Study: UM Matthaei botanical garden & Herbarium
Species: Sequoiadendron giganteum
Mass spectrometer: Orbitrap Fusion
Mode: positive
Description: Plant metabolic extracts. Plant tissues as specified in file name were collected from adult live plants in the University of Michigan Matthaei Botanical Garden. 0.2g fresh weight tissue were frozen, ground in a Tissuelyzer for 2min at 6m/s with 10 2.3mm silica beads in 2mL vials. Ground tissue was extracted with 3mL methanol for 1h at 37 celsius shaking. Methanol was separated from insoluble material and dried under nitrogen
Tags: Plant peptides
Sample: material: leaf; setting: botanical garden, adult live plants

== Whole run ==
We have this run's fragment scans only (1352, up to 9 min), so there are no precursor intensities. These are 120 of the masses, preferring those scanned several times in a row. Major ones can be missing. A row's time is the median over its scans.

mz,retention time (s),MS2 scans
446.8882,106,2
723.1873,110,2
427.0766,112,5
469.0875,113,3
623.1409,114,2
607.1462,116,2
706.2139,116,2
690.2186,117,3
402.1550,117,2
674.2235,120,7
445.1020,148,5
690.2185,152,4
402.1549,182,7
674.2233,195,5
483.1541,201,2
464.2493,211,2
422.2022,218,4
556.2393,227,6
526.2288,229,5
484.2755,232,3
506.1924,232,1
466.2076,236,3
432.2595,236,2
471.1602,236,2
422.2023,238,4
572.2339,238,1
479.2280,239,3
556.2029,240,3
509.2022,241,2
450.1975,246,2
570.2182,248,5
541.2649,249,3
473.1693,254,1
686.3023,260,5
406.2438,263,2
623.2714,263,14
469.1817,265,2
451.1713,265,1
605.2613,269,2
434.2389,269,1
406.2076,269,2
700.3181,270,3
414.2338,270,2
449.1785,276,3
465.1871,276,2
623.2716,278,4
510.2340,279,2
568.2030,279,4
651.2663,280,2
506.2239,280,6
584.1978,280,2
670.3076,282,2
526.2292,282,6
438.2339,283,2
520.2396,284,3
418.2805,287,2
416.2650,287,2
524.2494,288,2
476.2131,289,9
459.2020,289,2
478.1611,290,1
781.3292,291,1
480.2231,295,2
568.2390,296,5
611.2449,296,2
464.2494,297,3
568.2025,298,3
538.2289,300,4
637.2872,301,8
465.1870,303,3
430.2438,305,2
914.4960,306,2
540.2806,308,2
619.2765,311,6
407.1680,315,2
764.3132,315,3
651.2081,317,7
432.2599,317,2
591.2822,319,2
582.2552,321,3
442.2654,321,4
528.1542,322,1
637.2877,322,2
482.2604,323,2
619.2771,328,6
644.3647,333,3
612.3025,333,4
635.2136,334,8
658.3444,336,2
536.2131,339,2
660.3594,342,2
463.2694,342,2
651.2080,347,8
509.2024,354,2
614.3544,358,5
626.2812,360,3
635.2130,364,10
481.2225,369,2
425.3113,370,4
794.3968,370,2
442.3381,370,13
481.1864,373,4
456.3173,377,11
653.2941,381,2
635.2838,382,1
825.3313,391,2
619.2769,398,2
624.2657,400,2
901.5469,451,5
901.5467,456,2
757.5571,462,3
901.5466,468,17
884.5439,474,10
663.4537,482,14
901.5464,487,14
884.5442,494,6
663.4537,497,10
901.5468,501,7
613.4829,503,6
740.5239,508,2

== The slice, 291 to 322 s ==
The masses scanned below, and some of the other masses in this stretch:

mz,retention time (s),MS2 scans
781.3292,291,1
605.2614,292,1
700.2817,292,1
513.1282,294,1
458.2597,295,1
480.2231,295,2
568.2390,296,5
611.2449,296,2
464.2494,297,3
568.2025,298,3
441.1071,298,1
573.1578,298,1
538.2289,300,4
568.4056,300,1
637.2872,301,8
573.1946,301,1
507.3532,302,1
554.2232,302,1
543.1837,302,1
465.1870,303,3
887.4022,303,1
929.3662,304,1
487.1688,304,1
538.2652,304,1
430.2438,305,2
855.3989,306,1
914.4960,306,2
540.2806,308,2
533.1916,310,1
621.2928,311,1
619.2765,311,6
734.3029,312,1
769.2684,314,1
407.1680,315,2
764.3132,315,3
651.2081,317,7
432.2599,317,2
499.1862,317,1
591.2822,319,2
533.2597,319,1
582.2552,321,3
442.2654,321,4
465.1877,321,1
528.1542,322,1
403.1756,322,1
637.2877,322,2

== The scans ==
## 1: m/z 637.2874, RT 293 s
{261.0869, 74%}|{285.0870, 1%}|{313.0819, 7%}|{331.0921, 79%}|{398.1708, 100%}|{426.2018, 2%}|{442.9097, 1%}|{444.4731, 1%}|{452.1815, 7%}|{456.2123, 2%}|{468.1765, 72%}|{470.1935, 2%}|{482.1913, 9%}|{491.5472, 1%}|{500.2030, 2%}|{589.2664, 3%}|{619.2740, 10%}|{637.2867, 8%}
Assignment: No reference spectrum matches. Formula candidates: C33H41N4O9+, score 0.26.

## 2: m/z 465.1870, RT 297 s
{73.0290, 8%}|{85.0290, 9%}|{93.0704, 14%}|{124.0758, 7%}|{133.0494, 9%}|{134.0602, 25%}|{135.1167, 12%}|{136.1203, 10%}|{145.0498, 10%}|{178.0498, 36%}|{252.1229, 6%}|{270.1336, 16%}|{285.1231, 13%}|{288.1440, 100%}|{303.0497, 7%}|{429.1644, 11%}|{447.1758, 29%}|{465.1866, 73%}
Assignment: Ion C22H29N2O9+, likely [M+H]+ of C22H28N2O9; structure open. A better scan would help confirm this. Confidence 0.73.
Peaks: 73.0290 C3H5O2+; 85.0290 C4H5O2+; 93.0704 C7H9+; 124.0758 C7H10NO+; 133.0494 C5H9O4+; 134.0602 C8H8NO+; 135.1167 C10H15+; 145.0498 C6H9O4+; 178.0498 C9H8NO3+; 252.1229 C13H18NO4+; 270.1336 C13H20NO5+; 285.1231 C16H17N2O3+; 288.1440 C13H22NO6+; 303.0497 C15H11O7+; 447.1758 C22H27N2O8+; 465.1866 C22H29N2O9+ (precursor)

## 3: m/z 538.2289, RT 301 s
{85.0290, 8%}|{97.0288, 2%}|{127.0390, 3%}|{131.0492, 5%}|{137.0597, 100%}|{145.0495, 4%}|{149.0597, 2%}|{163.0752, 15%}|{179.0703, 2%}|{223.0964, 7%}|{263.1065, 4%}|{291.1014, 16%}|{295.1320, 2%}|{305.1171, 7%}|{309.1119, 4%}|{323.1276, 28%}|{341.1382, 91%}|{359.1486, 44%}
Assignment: Tentatively Matairesinoside, COc1cc(CC2COC(=O)C2Cc2ccc(OC3OC(CO)C(O)C(O)C3O)c(OC)c2)ccc1O or a related isomer (C26H32O11, [M+NH4]+). Confidence 0.53. Class: Lignan glycosides.
Peaks: 85.0290 C4H5O2+; 131.0492 C9H7O+; 137.0597 C8H9O2+; 145.0495 C6H9O4+; 163.0752 C10H11O2+; 223.0964 C12H15O4+; 263.1065 C18H15O2+; 291.1014 C19H15O3+; 341.1382 C20H21O5+; 359.1486 C20H23O6+

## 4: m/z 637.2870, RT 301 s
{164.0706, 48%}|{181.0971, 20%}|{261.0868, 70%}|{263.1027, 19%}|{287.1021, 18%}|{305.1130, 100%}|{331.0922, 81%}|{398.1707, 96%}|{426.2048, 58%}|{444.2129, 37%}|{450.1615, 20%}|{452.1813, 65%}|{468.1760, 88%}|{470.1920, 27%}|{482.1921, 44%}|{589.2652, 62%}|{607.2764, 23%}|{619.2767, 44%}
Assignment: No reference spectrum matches. Formula candidates: C33H41N4O9+, score 0.23. Mass differences fit H2O to 619.2767, CH2O to 607.2764.

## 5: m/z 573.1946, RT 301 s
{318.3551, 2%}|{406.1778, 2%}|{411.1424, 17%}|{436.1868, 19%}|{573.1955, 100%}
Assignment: Ion formula probably C27H34NaO12+. Confidence 0.89.
Peaks: 406.1778 C25H26O5+•; 411.1424 C21H24NaO7+; 436.1868 C24H29NaO6+•; 573.1955 C27H34NaO12+ (precursor)

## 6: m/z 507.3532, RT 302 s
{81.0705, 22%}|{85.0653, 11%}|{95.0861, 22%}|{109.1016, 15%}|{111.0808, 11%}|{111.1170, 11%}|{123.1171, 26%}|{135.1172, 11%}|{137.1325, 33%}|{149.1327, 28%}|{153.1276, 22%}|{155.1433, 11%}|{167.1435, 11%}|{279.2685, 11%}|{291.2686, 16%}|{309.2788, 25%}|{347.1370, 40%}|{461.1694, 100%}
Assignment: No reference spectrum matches. No formula scored well. Small ions: 167.1435 C11H19O+, 155.1433 C10H19O+, 153.1276 C10H17O+, 149.1327 C11H17+, 137.1325 C10H17+, 135.1172 C10H15+, 123.1171 C9H15+, 111.1170 C8H15+, 111.0808 C7H11O+, 109.1016 C8H13+, 95.0861 C7H11+, 85.0653 C5H9O+, 81.0705 C6H9+.

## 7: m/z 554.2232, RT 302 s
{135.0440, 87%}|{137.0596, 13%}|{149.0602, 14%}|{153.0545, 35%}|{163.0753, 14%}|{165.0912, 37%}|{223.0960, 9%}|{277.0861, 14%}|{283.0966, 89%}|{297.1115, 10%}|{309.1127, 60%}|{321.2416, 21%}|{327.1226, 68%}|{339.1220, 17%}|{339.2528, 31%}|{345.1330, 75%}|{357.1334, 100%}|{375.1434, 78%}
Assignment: Ion C26H36NO12+, likely [M+NH4]+ of C26H32O12; structure open. Confidence 0.99.
Peaks: 135.0440 C8H7O2+; 137.0596 C8H9O2+; 149.0602 C9H9O2+; 153.0545 C8H9O3+; 163.0753 C10H11O2+; 165.0912 C10H13O2+; 223.0960 C12H15O4+; 277.0861 C18H13O3+; 283.0966 C17H15O4+; 297.1115 C18H17O4+; 321.2416 C20H33O3+; 327.1226 C19H19O5+; 345.1330 C19H21O6+; 357.1334 C20H21O6+; 375.1434 C20H23O7+

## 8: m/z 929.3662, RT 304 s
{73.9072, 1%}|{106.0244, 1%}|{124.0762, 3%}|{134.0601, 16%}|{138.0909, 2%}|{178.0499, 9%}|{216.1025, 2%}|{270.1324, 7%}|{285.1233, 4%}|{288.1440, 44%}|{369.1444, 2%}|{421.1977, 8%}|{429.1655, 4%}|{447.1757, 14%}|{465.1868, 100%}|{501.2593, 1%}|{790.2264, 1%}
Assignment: Comes out with scan 2, and together they fit one molecule, C22H28N2O9, as [M+H]+ there and [2M+H]+ here. That would make the ion C44H57N4O18+.
Peaks: 134.0601 C8H8NO+; 178.0499 C9H8NO3+; 285.1233 C16H17N2O3+; 288.1440 C13H22NO6+; 421.1977 C21H29N2O7+

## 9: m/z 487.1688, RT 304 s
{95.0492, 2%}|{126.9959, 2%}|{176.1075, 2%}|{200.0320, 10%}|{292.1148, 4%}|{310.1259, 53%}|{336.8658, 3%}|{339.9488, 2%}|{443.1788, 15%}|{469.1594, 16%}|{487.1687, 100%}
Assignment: Elutes with scan 2, and the two masses fit one molecule, C22H28N2O9, as [M+H]+ there and [M+Na]+ here. So this ion is probably C22H28N2NaO9+.
Peaks: 200.0320 C9H7NNaO3+; 292.1148 C13H19NNaO5+; 310.1259 C13H21NNaO6+; 443.1788 C21H28N2NaO7+; 469.1594 C22H26N2NaO8+; 487.1687 C22H28N2NaO9+ (precursor)

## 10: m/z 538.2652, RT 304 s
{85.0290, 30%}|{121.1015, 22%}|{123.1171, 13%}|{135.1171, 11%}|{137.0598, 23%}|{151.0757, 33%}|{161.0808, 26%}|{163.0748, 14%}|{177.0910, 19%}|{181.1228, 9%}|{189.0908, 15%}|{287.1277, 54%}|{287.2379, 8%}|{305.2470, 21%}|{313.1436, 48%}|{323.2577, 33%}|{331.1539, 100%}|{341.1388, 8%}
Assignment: Tentatively COc1cc(C2Oc3c(OC)cc(CCCO)cc3C2CO)ccc1OC1OC(C)C(O)C(OC)C1O or a related isomer (C27H36O10, [M+NH4]+). Confidence 0.65. Class: 2-arylbenzofuran flavonoids.
Peaks: 85.0290 C4H5O2+; 121.1015 C9H13+; 123.1171 C9H15+; 135.1171 C10H15+; 137.0598 C8H9O2+; 151.0757 C9H11O2+; 161.0808 C7H13O4+; 163.0748 C10H11O2+; 177.0910 C11H13O2+; 181.1228 C11H17O2+; 189.0908 C12H13O2+; 287.1277 C17H19O4+; 287.2379 C20H31O+; 305.2470 C20H33O2+; 313.1436 C19H21O4+; 323.2577 C20H35O3+; 331.1539 C19H23O5+

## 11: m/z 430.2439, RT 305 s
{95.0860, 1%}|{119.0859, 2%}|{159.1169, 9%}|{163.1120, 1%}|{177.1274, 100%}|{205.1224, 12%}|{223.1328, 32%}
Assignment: Ion formula probably C21H36NO8+. A better scan would help confirm this. Confidence 0.61.
Peaks: 159.1169 C12H15+; 177.1274 C12H17O+; 205.1224 C13H17O2+; 223.1328 C13H19O3+

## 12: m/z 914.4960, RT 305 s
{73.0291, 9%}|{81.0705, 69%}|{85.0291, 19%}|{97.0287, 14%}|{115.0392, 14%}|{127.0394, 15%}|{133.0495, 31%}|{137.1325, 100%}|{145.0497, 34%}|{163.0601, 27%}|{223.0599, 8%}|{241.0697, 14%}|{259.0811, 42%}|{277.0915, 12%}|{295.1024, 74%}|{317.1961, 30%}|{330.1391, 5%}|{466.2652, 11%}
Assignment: Ion formula probably C42H76NO20+. Confidence 0.51.
Peaks: 73.0291 C3H5O2+; 81.0705 C6H9+; 85.0291 C4H5O2+; 97.0287 C5H5O2+; 115.0392 C5H7O3+; 127.0394 C6H7O3+; 133.0495 C5H9O4+; 137.1325 C10H17+; 145.0497 C6H9O4+; 163.0601 C6H11O5+; 223.0599 C11H11O5+; 259.0811 C11H15O7+; 277.0915 C11H17O8+; 295.1024 C11H19O9+; 317.1961 C16H29O6+; 330.1391 C11H24NO10+; 466.2652 C21H40NO10+

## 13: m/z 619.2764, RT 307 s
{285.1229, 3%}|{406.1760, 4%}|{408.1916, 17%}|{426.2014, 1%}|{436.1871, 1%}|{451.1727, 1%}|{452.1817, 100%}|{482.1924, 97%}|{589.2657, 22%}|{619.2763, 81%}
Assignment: Ion C33H39N4O8+, likely [M+H]+ of C33H38N4O8; structure open. Confidence 0.75.
Peaks: 408.1916 C23H26N3O4+; 452.1817 C24H26N3O6+; 482.1924 C25H28N3O7+; 589.2657 C32H37N4O7+; 619.2763 C33H39N4O8+ (precursor)

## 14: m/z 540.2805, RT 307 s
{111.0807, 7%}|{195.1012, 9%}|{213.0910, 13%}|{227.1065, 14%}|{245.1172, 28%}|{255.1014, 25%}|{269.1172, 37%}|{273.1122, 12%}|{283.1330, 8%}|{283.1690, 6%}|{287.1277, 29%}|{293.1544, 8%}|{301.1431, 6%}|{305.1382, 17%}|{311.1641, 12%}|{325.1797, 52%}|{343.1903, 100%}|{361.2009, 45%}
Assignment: Ion C27H42NO10+, likely [M+NH4]+ of C27H38O10; structure open. Confidence 0.98.
Peaks: 111.0807 C7H11O+; 195.1012 C11H15O3+; 213.0910 C14H13O2+; 227.1065 C15H15O2+; 245.1172 C15H17O3+; 255.1014 C16H15O3+; 269.1172 C17H17O3+; 273.1122 C16H17O4+; 283.1330 C18H19O3+; 283.1690 C19H23O2+; 287.1277 C17H19O4+; 293.1544 C20H21O2+; 301.1431 C18H21O4+; 305.1382 C17H21O5+; 343.1903 C21H27O4+; 361.2009 C21H29O5+

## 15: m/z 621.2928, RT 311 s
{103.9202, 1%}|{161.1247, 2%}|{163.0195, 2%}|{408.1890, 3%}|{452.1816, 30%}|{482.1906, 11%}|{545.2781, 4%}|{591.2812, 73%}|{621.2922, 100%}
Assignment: Ion formula probably C32H45O12+. A better scan would help confirm this. Confidence 0.73.
Peaks: 591.2812 C31H43O11+; 621.2922 C32H45O12+ (precursor)

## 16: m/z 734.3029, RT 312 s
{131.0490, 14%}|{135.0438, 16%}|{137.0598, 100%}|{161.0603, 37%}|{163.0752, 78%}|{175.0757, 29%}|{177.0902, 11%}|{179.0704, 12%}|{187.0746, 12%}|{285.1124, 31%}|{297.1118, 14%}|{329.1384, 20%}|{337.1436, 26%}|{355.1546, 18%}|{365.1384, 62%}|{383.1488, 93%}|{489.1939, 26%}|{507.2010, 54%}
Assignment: Ion C36H48NO15+, likely [M+NH4]+ of C36H44O15; structure open. Confidence 0.97.
Peaks: 131.0490 C9H7O+; 135.0438 C8H7O2+; 137.0598 C8H9O2+; 161.0603 C10H9O2+; 163.0752 C10H11O2+; 175.0757 C11H11O2+; 177.0902 C11H13O2+; 179.0704 C10H11O3+; 187.0746 C12H11O2+; 285.1124 C17H17O4+; 297.1118 C18H17O4+; 329.1384 C19H21O5+; 337.1436 C21H21O4+; 355.1546 C21H23O5+; 365.1384 C22H21O5+; 383.1488 C22H23O6+; 507.2010 C29H31O8+

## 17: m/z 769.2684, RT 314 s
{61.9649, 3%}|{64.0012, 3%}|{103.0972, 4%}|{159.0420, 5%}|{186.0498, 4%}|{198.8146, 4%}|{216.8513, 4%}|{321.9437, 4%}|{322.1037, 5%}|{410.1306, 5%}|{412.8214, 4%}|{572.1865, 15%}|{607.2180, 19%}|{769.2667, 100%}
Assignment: Ion C37H46NaO16+, likely [M+Na]+ of C37H46O16; structure open. A better scan would help confirm this. Confidence 0.87.
Peaks: 159.0420 C8H8NaO2+; 322.1037 C14H19NaO7+•; 410.1306 C30H18O2+•; 572.1865 C27H33NaO12+•; 769.2667 C37H46NaO16+ (precursor)

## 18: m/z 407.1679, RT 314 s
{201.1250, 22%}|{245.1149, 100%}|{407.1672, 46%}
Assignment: Ion formula C19H28NaO8+; adduct and structure open. Confidence 0.99.
Peaks: 201.1250 C12H18NaO+; 245.1149 C13H18NaO3+; 407.1672 C19H28NaO8+ (precursor)

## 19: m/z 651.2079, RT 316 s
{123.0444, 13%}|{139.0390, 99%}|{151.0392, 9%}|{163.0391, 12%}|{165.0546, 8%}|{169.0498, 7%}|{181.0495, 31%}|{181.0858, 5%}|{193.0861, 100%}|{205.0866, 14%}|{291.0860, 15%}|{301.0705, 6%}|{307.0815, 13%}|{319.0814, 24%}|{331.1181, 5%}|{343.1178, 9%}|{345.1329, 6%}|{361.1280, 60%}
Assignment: Ion C34H35O13+, likely [M+H]+ of C34H34O13; structure open. Confidence 0.99. Class: Flavonoids.
Peaks: 123.0444 C7H7O2+; 139.0390 C7H7O3+; 151.0392 C8H7O3+; 163.0391 C9H7O3+; 165.0546 C9H9O3+; 169.0498 C8H9O4+; 181.0495 C9H9O4+; 181.0858 C10H13O3+; 193.0861 C11H13O3+; 205.0866 C12H13O3+; 291.0860 C15H15O6+; 301.0705 C16H13O6+; 307.0815 C15H15O7+; 319.0814 C16H15O7+; 331.1181 C18H19O6+; 343.1178 C19H19O6+; 345.1329 C19H21O6+; 361.1280 C19H21O7+

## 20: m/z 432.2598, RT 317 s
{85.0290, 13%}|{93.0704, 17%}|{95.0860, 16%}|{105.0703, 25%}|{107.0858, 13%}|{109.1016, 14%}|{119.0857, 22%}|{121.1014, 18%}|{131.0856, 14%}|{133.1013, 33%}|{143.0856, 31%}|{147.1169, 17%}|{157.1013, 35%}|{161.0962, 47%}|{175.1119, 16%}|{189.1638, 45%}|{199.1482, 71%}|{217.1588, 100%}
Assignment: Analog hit: Atractyloside A | CC(C)(OC1OC(CO)C(O)C(O)C1O)C1CCC(O)(CO)C2CC(=O)C(C)(O)C2C1 | [M+NH4]+ | delta -34.0055 | -H2O2. Formula C21H34O8, [M+NH4]+. The scaffold is a hypothesis.
Peaks: 85.0290 C4H5O2+; 93.0704 C7H9+; 95.0860 C7H11+; 105.0703 C8H9+; 107.0858 C8H11+; 109.1016 C8H13+; 119.0857 C9H11+; 121.1014 C9H13+; 131.0856 C10H11+; 133.1013 C10H13+; 143.0856 C11H11+; 147.1169 C11H15+; 161.0962 C11H13O+; 189.1638 C14H21+; 199.1482 C15H19+; 217.1588 C15H21O+

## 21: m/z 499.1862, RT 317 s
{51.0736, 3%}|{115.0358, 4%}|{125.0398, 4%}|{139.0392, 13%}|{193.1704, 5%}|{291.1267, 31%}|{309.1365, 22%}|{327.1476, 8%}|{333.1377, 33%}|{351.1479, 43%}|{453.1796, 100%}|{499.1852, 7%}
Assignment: Ion formula probably C29H27N2O6+. May be an in-source fragment.

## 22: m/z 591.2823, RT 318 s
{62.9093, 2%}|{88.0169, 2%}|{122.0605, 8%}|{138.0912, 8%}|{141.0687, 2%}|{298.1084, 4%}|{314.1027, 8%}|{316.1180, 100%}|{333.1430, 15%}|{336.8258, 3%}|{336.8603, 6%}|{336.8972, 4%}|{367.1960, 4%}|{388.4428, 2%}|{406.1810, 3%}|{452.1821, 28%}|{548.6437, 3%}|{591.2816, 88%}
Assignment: Ion C32H39N4O7+, likely [M+H]+ of C32H38N4O7; structure open. A better scan would help confirm this. Confidence 0.87.
Peaks: 122.0605 C7H8NO+; 138.0912 C8H12NO+; 314.1027 C17H16NO5+; 316.1180 C17H18NO5+; 452.1821 C24H26N3O6+; 591.2816 C32H39N4O7+ (precursor)

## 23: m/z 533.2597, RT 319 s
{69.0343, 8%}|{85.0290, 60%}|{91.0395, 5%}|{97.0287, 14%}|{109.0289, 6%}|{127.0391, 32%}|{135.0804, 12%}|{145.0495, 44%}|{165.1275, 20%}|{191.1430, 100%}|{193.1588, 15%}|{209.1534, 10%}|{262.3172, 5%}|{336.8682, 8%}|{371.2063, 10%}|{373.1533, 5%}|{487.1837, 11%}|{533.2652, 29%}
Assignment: Ion formula C25H41O12+; adduct and structure open. Confidence 0.98.
Peaks: 69.0343 C4H5O+; 85.0290 C4H5O2+; 91.0395 C3H7O3+; 97.0287 C5H5O2+; 109.0289 C6H5O2+; 127.0391 C6H7O3+; 135.0804 C9H11O+; 145.0495 C6H9O4+; 165.1275 C11H17O+; 191.1430 C13H19O+; 193.1588 C13H21O+; 209.1534 C13H21O2+; 371.2063 C19H31O7+; 533.2652 C25H41O12+ (precursor)

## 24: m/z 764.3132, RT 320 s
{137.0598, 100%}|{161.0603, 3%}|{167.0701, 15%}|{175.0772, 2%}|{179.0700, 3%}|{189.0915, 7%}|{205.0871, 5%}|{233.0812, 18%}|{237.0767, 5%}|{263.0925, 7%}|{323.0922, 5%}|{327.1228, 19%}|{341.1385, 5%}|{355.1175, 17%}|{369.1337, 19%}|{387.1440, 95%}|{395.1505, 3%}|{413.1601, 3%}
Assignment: Appears at about the same time as scan 17, and together they fit one molecule, C37H46O16, as [M+Na]+ there and [M+NH4]+ here. So this ion is probably C37H50NO16+.
Peaks: 137.0598 C8H9O2+; 167.0701 C9H11O3+; 189.0915 C12H13O2+; 205.0871 C12H13O3+; 233.0812 C13H13O4+; 237.0767 C12H13O5+; 263.0925 C14H15O5+; 323.0922 C19H15O5+; 327.1228 C19H19O5+; 341.1385 C20H21O5+; 355.1175 C20H19O6+; 369.1337 C21H21O6+; 387.1440 C21H23O7+

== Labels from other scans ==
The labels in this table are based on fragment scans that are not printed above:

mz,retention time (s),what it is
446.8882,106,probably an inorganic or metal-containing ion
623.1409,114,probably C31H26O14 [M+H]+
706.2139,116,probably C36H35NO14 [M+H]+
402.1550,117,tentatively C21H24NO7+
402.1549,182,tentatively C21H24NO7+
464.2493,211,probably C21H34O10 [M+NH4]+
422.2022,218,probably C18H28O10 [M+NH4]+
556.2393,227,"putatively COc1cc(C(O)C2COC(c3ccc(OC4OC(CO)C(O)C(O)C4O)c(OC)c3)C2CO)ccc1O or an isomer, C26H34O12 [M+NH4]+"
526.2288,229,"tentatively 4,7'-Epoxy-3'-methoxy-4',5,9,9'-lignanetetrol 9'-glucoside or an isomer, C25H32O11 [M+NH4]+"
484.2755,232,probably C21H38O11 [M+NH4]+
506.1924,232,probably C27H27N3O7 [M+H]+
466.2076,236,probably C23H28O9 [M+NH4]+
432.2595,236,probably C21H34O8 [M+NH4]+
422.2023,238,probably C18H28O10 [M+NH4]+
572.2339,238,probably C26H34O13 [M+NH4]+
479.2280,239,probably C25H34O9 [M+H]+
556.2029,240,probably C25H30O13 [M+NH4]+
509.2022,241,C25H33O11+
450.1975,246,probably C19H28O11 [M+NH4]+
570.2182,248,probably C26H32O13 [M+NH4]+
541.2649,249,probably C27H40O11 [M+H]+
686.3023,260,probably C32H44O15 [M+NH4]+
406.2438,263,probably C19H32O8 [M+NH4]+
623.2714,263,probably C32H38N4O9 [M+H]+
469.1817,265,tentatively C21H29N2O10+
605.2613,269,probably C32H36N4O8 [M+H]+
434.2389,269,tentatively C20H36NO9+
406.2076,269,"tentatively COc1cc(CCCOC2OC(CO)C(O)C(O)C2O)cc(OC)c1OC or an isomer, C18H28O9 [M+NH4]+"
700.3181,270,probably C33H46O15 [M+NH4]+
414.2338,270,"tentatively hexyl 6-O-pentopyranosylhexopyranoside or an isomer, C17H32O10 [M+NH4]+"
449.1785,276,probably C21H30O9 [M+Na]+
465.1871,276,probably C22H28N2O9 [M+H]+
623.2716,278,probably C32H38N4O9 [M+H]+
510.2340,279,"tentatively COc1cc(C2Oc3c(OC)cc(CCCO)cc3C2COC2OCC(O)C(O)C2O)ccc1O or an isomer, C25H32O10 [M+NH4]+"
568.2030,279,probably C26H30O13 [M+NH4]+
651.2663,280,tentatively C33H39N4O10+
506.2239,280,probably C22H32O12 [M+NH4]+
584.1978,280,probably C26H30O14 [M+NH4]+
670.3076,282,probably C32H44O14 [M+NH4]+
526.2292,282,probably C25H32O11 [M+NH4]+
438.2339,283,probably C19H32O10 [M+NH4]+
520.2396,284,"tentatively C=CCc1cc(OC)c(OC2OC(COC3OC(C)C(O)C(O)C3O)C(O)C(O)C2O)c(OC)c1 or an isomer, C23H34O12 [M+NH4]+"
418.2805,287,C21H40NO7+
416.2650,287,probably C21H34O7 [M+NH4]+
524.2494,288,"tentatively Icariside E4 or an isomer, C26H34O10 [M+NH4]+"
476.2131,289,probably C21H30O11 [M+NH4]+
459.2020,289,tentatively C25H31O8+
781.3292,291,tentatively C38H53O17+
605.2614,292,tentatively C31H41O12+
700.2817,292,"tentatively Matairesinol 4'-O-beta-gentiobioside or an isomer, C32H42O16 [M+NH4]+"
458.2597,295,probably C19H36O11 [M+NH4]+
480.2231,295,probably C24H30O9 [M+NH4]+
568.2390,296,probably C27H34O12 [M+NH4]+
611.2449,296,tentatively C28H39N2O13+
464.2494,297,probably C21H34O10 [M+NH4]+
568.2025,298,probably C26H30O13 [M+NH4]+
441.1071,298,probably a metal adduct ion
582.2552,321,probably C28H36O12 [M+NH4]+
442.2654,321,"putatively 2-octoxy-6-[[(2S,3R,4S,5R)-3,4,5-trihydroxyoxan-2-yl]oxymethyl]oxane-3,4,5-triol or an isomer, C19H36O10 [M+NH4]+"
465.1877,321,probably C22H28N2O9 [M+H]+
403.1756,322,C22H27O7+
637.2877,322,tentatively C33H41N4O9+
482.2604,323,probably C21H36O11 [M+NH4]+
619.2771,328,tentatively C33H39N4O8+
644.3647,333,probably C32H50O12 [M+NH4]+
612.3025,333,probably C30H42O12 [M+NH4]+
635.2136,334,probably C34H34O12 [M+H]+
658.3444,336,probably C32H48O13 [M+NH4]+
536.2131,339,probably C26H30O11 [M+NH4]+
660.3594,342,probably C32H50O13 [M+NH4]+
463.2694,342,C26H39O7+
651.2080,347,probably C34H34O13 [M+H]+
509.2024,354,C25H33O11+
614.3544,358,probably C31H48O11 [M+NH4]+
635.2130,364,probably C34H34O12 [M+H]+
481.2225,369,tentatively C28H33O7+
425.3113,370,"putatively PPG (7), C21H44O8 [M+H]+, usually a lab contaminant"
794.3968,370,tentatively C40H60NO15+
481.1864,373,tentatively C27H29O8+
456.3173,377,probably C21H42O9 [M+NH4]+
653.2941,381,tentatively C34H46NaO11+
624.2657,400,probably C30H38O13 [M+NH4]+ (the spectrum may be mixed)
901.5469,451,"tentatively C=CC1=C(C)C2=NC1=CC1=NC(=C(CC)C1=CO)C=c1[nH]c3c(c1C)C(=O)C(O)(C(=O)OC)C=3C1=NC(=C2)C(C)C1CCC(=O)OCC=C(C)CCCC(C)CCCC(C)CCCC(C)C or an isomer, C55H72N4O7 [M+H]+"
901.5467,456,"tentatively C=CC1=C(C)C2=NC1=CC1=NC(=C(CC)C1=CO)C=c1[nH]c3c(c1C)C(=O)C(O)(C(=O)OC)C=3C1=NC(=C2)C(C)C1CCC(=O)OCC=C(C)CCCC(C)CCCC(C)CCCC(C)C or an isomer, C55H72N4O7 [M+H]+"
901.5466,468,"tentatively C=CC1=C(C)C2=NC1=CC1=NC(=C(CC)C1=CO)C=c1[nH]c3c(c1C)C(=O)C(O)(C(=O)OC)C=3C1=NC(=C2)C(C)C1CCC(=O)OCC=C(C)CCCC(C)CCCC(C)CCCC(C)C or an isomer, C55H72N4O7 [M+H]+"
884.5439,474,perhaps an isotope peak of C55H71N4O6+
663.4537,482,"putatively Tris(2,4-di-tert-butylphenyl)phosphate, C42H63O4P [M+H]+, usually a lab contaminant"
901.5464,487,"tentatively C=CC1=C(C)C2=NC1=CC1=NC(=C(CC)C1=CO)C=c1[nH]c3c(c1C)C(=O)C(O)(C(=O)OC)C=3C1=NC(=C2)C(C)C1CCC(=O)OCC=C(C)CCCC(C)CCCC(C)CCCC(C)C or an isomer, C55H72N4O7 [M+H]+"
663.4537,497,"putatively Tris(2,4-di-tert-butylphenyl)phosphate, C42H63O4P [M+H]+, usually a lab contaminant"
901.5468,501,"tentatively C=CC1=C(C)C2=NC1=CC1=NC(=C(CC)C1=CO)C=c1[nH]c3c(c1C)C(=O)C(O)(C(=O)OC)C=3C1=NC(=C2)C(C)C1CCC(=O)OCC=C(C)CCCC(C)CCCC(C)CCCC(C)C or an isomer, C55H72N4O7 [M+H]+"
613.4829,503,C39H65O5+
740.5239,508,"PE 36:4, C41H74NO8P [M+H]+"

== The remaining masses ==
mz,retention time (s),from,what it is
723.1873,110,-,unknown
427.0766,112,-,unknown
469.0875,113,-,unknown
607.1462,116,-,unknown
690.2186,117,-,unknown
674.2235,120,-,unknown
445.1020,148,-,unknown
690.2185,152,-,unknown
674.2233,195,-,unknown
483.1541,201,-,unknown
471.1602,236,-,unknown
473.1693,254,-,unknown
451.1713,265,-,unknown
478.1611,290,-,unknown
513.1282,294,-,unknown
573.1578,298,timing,probably [M+Na]+ of the molecule that gives 568.2025 (C26H30O13)
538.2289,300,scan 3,"tentatively Matairesinoside or an isomer, C26H32O11 [M+NH4]+"
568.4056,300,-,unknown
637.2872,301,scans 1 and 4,unknown
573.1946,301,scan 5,tentatively C27H34NaO12+
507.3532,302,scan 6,unknown
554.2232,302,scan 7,probably C26H32O12 [M+NH4]+
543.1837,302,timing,probably [M+Na]+ of the molecule that gives 538.2289 (tentatively Matairesinoside or an isomer)
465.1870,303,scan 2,probably C22H28N2O9 [M+H]+
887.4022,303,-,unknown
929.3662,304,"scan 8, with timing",probably [2M+H]+ of the molecule that gives 465.1870 (C22H28N2O9)
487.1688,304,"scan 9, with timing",probably [M+Na]+ of the molecule that gives 465.1870 (C22H28N2O9)
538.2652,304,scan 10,"tentatively COc1cc(C2Oc3c(OC)cc(CCCO)cc3C2CO)ccc1OC1OC(C)C(O)C(OC)C1O or an isomer, C27H36O10 [M+NH4]+"
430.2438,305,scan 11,tentatively C21H36NO8+
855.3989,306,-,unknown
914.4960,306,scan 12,tentatively C42H76NO20+
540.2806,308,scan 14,probably C27H38O10 [M+NH4]+
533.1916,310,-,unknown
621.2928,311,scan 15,tentatively C32H45O12+
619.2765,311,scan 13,probably C33H38N4O8 [M+H]+
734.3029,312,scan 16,probably C36H44O15 [M+NH4]+
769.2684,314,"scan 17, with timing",probably [M+Na]+ of the molecule that gives 764.3132 (C37H46O16)
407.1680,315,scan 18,C19H28NaO8+
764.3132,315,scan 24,probably C37H46O16 [M+NH4]+
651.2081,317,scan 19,probably C34H34O13 [M+H]+
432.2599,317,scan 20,probably C21H34O8 [M+NH4]+
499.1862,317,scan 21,tentatively C29H27N2O6+
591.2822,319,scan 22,probably C32H38N4O7 [M+H]+
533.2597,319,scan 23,C25H41O12+
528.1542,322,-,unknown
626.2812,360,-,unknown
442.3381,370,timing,"probably [M+NH4]+ of the molecule that gives 425.3113 (putatively PPG (7)), usually a lab contaminant"
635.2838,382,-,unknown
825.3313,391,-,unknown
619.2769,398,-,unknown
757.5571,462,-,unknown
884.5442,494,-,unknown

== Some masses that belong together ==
- At 298 s, 2 masses probably come from one molecule, C26H30O13: 568.2025 [M+NH4]+ and 573.1578 [M+Na]+.
- At 300 s, 2 masses probably come from one molecule, tentatively Matairesinoside or an isomer (C26H32O11): 538.2289 [M+NH4]+ and 543.1837 [M+Na]+.
- At 303 s, 3 masses probably come from one molecule, C22H28N2O9: 465.1870 [M+H]+, 487.1688 [M+Na]+ and 929.3662 [2M+H]+.
- At 315 s, 2 masses probably come from one molecule, C37H46O16: 764.3132 [M+NH4]+ and 769.2684 [M+Na]+.
- At 370 s, 2 masses probably come from one molecule, putatively PPG (7) (C21H44O8), usually a lab contaminant: 425.3113 [M+H]+ and 442.3381 [M+NH4]+.